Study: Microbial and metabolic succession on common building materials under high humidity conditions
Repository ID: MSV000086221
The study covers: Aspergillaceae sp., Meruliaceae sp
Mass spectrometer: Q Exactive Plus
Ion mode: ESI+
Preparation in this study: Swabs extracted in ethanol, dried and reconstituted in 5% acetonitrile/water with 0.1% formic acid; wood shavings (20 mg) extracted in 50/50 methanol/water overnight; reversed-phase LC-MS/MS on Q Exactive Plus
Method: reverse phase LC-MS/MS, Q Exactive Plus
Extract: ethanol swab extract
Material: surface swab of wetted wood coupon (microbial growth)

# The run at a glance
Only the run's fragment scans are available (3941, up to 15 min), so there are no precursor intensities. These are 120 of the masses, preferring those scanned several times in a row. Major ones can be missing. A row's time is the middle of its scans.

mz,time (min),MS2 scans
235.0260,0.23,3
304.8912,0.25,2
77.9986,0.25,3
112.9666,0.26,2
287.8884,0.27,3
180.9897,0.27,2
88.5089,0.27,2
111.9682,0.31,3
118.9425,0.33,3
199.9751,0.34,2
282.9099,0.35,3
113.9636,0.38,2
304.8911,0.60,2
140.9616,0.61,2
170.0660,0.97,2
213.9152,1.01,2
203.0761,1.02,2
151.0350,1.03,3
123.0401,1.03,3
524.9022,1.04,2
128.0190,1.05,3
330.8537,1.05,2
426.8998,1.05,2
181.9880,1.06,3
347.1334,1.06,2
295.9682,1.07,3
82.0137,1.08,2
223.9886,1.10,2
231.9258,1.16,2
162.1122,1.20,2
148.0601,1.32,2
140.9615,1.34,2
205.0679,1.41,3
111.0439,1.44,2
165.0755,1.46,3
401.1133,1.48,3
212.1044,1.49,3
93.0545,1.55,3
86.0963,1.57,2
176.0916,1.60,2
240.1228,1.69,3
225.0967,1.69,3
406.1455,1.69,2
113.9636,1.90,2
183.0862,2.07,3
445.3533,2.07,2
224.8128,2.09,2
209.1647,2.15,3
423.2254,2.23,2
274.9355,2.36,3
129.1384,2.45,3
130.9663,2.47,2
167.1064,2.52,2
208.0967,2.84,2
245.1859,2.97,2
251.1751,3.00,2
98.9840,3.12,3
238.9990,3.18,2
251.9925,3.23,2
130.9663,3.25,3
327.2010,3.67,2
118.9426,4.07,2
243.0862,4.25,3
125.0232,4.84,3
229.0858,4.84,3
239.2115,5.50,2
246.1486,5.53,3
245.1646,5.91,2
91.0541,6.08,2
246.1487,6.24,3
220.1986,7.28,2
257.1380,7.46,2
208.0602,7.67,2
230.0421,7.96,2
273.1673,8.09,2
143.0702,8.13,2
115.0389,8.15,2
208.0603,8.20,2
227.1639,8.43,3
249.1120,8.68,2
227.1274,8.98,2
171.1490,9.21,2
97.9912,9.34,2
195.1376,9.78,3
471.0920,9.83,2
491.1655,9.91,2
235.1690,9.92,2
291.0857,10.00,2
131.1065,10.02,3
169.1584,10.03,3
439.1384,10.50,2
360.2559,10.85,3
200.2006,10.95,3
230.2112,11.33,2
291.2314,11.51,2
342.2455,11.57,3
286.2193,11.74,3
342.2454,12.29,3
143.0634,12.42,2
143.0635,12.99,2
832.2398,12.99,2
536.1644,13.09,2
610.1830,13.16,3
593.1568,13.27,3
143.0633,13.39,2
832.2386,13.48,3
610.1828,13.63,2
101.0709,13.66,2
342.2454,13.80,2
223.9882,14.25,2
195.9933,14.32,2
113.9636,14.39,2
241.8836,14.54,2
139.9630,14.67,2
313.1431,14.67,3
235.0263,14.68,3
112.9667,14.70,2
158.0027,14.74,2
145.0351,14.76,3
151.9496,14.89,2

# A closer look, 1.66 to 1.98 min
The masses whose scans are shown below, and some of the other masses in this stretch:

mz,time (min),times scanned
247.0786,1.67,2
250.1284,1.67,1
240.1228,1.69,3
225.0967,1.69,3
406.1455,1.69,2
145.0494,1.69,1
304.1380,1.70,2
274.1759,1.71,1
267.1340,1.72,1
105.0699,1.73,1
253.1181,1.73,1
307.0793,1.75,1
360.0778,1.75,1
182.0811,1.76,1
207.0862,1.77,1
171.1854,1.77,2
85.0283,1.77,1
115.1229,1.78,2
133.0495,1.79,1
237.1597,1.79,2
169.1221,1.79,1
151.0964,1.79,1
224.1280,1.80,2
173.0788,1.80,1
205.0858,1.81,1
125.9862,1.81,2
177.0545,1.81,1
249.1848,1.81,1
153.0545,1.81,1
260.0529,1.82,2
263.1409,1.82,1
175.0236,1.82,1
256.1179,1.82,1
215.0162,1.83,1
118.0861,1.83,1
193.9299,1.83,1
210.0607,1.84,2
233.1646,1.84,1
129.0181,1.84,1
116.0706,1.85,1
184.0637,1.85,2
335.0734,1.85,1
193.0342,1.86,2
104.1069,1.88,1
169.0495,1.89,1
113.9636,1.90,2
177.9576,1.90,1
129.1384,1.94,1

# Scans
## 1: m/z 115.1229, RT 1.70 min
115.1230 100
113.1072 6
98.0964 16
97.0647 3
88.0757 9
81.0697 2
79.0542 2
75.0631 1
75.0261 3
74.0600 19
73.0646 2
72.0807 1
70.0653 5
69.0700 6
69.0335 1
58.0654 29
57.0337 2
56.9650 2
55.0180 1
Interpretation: The ion is C6H15N2+.
Assigned peaks: 58.0654 C3H8N+ | 69.0700 C5H9+ | 70.0653 C4H8N+ | 98.0964 C6H12N+ | 115.1230 C6H15N2+ precursor

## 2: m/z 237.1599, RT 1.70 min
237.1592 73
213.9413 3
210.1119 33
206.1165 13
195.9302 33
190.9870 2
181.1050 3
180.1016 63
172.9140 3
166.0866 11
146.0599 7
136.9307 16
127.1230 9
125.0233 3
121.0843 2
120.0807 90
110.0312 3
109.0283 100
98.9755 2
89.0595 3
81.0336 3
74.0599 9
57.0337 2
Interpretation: Ion C13H21N2O2+, likely [M+H]+ of C13H20N2O2; structure open.
Assigned peaks: 74.0599 C3H8NO+ | 109.0283 C6H5O2+ | 120.0807 C8H10N+ | 127.1230 C7H15N2+ | 166.0866 C9H12NO2+ | 180.1016 C10H14NO2+ | 206.1165 C12H16NO2+ | 237.1592 C13H21N2O2+ precursor

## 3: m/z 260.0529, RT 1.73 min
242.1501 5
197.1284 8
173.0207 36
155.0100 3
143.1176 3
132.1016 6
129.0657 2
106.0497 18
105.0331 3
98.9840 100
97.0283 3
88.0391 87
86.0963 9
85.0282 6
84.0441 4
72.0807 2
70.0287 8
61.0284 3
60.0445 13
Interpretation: [M+H]+ of C6H14NO8P, probably glycero-3-phosphoserine, NC(COP(=O)(O)OCC(O)CO)C(=O)O. Class: Glycerophospholipids.
Possible structures for C6H14NO8P [M+H]+ (probability): glycero-3-phosphoserine, NC(COP(=O)(O)OCC(O)CO)C(=O)O (0.73) | NC(COP(=O)(O)OC(CO)CO)C(=O)O (0.05) | not listed (0.22)
Assigned peaks: 60.0445 C2H6NO+ | 70.0287 C3H4NO+ | 85.0282 C4H5O2+ | 86.0963 C5H12N+ | 88.0391 C3H6NO2+ | 98.9840 H4O4P+ | 106.0497 C3H8NO3+ | 173.0207 C3H10O6P+

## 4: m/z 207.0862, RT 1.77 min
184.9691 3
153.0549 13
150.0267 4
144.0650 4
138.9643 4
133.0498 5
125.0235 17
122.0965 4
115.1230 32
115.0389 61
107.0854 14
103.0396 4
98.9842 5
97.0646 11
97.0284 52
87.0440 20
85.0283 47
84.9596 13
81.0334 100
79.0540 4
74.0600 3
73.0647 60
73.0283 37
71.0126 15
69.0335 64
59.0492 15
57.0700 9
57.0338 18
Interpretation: The ion is C8H15O6+.
Assigned peaks: 57.0338 C3H5O+ | 57.0700 C4H9+ | 59.0492 C3H7O+ | 69.0335 C4H5O+ | 71.0126 C3H3O2+ | 73.0283 C3H5O2+ | 73.0647 C4H9O+ | 81.0334 C5H5O+ | 85.0283 C4H5O2+ | 87.0440 C4H7O2+ | 97.0284 C5H5O2+ | 97.0646 C6H9O+ | 115.0389 C5H7O3+ | 125.0235 C6H5O3+ | 133.0498 C5H9O4+ | 153.0549 C8H9O3+

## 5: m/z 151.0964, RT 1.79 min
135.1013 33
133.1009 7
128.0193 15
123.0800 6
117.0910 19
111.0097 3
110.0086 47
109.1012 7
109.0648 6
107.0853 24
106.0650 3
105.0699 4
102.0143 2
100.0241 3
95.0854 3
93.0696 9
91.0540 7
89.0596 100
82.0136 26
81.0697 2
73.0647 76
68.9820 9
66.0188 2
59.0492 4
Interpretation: Ion C6H15O4+, likely [M+H]+ of C6H14O4; structure open. Class: Organooxygen compounds.
Possible structures for C6H14O4 [M+H]+ (probability): Triethylene glycol, OCCOCCOCCO (0.37) | 1-ethoxy-2-(2-hydroperoxyethoxy)ethane, CCOCCOCCOO (0.13) | not listed (0.50)
Assigned peaks: 73.0647 C4H9O+ | 89.0596 C4H9O2+

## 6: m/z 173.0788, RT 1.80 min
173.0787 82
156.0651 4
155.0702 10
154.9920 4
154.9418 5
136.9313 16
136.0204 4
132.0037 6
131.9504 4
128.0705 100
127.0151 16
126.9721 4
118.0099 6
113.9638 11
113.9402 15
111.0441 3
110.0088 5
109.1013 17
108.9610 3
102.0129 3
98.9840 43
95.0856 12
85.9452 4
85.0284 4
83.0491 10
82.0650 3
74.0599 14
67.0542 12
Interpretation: Ion formula probably C7H10N4Na+. May be an in-source fragment. Some main peaks are unassigned, so the spectrum may be mixed.

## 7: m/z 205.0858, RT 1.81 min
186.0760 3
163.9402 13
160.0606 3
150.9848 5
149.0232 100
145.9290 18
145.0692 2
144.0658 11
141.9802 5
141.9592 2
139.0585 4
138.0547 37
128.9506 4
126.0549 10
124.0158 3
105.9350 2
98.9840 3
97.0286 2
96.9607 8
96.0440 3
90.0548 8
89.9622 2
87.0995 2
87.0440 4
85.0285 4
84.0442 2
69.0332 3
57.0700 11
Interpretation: The ion is C12H13O3+. This scan alone may not settle the call.
Possible structures for C12H14O4 [M+H-H2O]+ (probability): Diethyl phthalate, CCOC(=O)c1ccccc1C(=O)OCC (0.15) | Monobutyl phthalate, CCCCOC(=O)c1ccccc1C(=O)O (0.10) | not listed (0.75)
Assigned peaks: 57.0700 C4H9+ | 149.0232 C8H5O3+

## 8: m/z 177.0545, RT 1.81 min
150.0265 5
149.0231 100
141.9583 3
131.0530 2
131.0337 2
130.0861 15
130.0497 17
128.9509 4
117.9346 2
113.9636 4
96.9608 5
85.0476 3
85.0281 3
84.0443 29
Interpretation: Tentatively Monoethyl phthalate, CCOC(=O)c1ccccc1C(=O)O (C10H10O4, [M+H-H2O]+).
Possible structures for C10H10O4 [M+H-H2O]+ (probability): Monoethyl phthalate, CCOC(=O)c1ccccc1C(=O)O (0.65) | not listed (0.35)
Assigned peaks: 149.0231 C8H5O3+

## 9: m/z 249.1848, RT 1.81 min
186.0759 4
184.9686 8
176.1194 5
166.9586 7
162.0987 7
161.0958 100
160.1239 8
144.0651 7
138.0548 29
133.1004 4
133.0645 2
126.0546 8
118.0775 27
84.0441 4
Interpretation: Ion C16H25O2+, likely [M+H]+ of C16H24O2; structure open. This scan alone may not settle the call.
Assigned peaks: 118.0775 C9H10+• | 161.0958 C11H13O+

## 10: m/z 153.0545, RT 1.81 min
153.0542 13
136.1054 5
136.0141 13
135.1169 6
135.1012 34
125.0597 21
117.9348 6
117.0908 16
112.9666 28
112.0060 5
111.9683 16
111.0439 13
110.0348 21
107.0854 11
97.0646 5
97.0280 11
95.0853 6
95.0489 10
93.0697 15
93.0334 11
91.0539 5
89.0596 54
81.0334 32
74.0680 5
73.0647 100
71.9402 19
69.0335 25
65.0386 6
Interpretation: The ion is C8H9O3+.

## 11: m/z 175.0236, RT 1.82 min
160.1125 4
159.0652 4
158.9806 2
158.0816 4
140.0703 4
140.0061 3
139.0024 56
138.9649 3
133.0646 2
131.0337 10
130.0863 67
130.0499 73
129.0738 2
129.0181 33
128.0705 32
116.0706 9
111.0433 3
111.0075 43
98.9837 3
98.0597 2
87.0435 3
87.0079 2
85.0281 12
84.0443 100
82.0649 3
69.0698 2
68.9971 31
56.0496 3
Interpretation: Ion C6H7O6+, likely [M+H]+ of C6H6O6; structure open. Some main peaks are unassigned, so the spectrum may be mixed.

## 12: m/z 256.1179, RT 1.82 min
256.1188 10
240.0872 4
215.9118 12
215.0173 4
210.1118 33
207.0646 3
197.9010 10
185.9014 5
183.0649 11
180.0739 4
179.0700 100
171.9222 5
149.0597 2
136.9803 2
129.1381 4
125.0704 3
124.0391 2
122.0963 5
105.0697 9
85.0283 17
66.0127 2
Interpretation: Tentatively CNC(Cc1cc(OC)c(O)c(OC)c1)C(=O)O (C12H17NO5, [M+H]+). Class: Carboxylic acids and derivatives.
Possible structures for C12H17NO5 [M+H]+ (probability): CNC(Cc1cc(OC)c(O)c(OC)c1)C(=O)O (0.60) | not listed (0.40)
Assigned peaks: 85.0283 C4H5O2+ | 105.0697 C8H9+ | 122.0963 C8H12N+ | 179.0700 C10H11O3+ | 183.0649 C9H11O4+ | 210.1118 C11H16NO3+ | 256.1188 C12H18NO5+ precursor

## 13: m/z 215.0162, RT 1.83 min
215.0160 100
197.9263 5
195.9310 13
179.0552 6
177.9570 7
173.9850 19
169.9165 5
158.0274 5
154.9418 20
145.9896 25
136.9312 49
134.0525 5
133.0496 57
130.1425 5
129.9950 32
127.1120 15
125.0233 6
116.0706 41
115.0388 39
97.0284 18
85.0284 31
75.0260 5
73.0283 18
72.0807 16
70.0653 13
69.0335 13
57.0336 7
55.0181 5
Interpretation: Low-mass fragments fit 115.0388 C5H7O3+, 85.0284 C4H5O2+, 73.0283 C3H5O2+, 57.0336 C3H5O+, 55.0181 C3H3O+. Formula: undetermined. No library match.

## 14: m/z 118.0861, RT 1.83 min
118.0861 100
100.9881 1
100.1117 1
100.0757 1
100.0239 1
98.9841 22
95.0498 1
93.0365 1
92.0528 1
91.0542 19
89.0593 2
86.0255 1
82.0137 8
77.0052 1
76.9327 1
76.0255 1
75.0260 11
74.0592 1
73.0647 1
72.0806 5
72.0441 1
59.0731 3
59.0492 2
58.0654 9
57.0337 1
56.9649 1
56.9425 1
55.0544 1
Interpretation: The ion is C5H12NO2+.

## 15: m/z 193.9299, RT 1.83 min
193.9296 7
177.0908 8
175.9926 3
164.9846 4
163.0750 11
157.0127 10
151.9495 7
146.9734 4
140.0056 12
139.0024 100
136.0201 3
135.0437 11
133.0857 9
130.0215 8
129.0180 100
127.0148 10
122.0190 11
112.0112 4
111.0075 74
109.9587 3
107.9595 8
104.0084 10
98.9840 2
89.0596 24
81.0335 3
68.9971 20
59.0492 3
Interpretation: Formula: undetermined. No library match.

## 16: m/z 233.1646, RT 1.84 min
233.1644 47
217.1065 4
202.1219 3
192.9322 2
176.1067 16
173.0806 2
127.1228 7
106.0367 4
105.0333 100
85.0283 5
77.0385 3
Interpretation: Ion C14H21N2O+, likely [M+H]+ of C14H20N2O; structure open. Class: Benzene and substituted derivatives.
Assigned peaks: 105.0333 C7H5O+ | 127.1228 C7H15N2+ | 176.1067 C11H14NO+ | 233.1644 C14H21N2O+ precursor

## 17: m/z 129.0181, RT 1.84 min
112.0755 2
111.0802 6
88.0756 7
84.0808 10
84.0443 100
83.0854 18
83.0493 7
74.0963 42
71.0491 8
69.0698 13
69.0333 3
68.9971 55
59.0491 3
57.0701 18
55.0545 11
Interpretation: Ion formula probably C5H5O4+. Some main peaks are unassigned, so the spectrum may be mixed.

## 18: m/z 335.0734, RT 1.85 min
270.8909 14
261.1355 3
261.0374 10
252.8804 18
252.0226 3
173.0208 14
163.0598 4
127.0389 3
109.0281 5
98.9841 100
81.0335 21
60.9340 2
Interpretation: Ion C9H20O11P+, likely [M+H]+ of C9H19O11P; structure open. Class: Glycerophospholipids.
Possible structures for C9H19O11P [M+H]+ (probability): Glycerylphosphoinositol, O=P(O)(OCC(O)CO)OC1C(O)C(O)C(O)C(O)C1O (0.39) | O=P(O)(OCC(O)CO)OC1OC(CO)C(O)C(O)C1O (0.04) | O=P(O)(OC(CO)CO)OC1C(O)C(O)C(O)C(O)C1O (in silico) (0.03) | not listed (0.54)
Assigned peaks: 81.0335 C5H5O+ | 98.9841 H4O4P+ | 109.0281 C6H5O2+ | 173.0208 C3H10O6P+ | 261.0374 C6H14O9P+

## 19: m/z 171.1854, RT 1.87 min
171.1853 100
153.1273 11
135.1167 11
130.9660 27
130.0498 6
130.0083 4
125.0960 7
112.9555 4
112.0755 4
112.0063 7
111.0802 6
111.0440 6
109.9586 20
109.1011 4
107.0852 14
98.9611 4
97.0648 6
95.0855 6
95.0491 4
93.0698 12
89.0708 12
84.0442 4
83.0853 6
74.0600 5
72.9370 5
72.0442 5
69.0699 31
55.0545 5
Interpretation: Ion formula probably C10H23N2+.

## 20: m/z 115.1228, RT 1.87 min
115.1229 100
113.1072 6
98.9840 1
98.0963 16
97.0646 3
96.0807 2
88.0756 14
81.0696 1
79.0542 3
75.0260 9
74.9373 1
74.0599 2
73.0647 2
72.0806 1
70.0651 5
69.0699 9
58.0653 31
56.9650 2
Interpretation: The ion is C6H15N2+.
Assigned peaks: 58.0653 C3H8N+ | 69.0699 C5H9+ | 70.0651 C4H8N+ | 72.0806 C4H10N+ | 98.0963 C6H12N+ | 115.1229 C6H15N2+ precursor

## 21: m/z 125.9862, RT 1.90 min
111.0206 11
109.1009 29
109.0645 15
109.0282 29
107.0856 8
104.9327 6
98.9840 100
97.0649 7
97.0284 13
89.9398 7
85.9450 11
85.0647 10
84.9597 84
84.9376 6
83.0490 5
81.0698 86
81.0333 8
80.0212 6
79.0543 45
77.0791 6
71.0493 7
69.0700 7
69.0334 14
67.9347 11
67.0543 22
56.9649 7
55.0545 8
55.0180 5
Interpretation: Formula: undetermined. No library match.

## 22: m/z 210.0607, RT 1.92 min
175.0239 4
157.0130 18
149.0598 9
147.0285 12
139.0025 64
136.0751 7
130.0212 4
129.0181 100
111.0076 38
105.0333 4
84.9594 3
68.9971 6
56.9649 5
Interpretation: [M+NH4]+ of C6H8O7, probably Citric acid, O=C(O)CC(O)(CC(=O)O)C(=O)O. Class: Carboxylic acids and derivatives.
Possible structures for C6H8O7 [M+NH4]+ (probability): Citric acid, O=C(O)CC(O)(CC(=O)O)C(=O)O (0.82) | not listed (0.18)
Assigned peaks: 68.9971 C3HO2+ | 111.0076 C5H3O3+ | 129.0181 C5H5O4+ | 147.0285 C5H7O5+ | 157.0130 C6H5O5+ | 175.0239 C6H7O6+

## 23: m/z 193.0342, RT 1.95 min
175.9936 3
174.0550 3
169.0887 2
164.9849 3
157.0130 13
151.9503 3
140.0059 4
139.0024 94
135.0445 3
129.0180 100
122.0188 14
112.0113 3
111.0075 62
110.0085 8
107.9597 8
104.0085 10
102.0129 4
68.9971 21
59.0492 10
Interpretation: Elutes with scan 22, and together they fit one molecule, C6H8O7, as [M+NH4]+ there and [M+H]+ here. Level 3: C6H8O7 | [M+H]+ | Citric acid or isomer | O=C(O)CC(O)(CC(=O)O)C(=O)O. (Organic acids and derivatives > Carboxylic acids and derivatives).
Assigned peaks: 68.9971 C3HO2+ | 111.0075 C5H3O3+ | 129.0180 C5H5O4+ | 157.0130 C6H5O5+

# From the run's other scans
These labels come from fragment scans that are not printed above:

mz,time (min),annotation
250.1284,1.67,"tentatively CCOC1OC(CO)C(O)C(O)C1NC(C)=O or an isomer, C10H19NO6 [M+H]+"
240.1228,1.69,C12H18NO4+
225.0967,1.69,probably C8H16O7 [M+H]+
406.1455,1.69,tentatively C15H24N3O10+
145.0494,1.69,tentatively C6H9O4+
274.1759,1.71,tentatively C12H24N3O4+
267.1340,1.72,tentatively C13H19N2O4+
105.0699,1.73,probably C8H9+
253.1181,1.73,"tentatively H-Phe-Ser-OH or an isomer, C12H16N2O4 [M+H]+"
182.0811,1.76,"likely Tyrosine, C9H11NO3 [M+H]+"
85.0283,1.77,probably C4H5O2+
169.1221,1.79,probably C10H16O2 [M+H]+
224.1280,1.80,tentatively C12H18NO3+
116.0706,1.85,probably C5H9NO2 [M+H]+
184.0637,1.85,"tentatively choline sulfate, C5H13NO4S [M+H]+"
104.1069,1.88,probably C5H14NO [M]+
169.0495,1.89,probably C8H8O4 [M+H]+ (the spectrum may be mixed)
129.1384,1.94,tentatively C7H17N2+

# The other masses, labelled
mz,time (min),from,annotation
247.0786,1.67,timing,probably [M+Na]+ of the molecule that gives 225.0967 (C8H16O7)
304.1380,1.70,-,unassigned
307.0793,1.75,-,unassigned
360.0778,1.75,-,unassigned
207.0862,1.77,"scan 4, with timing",probably [M+H-H2O]+ of the molecule that gives 225.0967 (C8H16O7)
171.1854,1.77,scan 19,tentatively C10H23N2+
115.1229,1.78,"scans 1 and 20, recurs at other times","C6H15N2+ (perhaps background, or a peak's tail)"
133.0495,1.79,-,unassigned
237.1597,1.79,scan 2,probably C13H20N2O2 [M+H]+
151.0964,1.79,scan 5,probably C6H14O4 [M+H]+
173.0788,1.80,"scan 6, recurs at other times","tentatively C7H10N4Na+ (the spectrum may be mixed) (perhaps background, or a peak's tail)"
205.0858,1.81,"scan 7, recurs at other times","probably C12H13O3+ (perhaps background, or a peak's tail)"
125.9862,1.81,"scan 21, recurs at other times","unassigned (perhaps background, or a peak's tail)"
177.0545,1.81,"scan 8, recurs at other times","tentatively Monoethyl phthalate, C10H10O4 [M+H-H2O]+, usually a lab contaminant (perhaps background, or a peak's tail)"
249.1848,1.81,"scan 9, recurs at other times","probably C16H24O2 [M+H]+ (perhaps background, or a peak's tail)"
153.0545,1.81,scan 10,probably C8H9O3+
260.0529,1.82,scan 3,"likely glycero-3-phosphoserine, C6H14NO8P [M+H]+"
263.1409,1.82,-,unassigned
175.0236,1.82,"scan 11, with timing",probably [M+H-H2O]+ of the molecule that gives 210.0607 (likely Citric acid)
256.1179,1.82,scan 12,"tentatively CNC(Cc1cc(OC)c(O)c(OC)c1)C(=O)O, C12H17NO5 [M+H]+"
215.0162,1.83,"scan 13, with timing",probably [M+Na]+ of the molecule that gives 210.0607 (likely Citric acid)
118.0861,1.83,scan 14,probably C5H12NO2+
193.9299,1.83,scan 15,unassigned
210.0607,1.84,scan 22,"likely Citric acid, C6H8O7 [M+NH4]+"
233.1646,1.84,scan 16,probably C14H20N2O [M+H]+
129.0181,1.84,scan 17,tentatively C5H5O4+ (the spectrum may be mixed)
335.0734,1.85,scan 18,probably C9H19O11P [M+H]+
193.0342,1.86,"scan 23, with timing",probably [M+H]+ of the molecule that gives 210.0607 (likely Citric acid)
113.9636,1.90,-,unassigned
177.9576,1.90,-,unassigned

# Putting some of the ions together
- At 1.69 min, 3 masses probably come from one molecule, C8H16O7: 225.0967 [M+H]+, 247.0786 [M+Na]+ and 207.0862 [M+H-H2O]+.
- At 1.84 min, 4 masses probably come from one molecule, likely Citric acid (C6H8O7): 210.0607 [M+NH4]+, 193.0342 [M+H]+, 215.0162 [M+Na]+ and 175.0236 [M+H-H2O]+.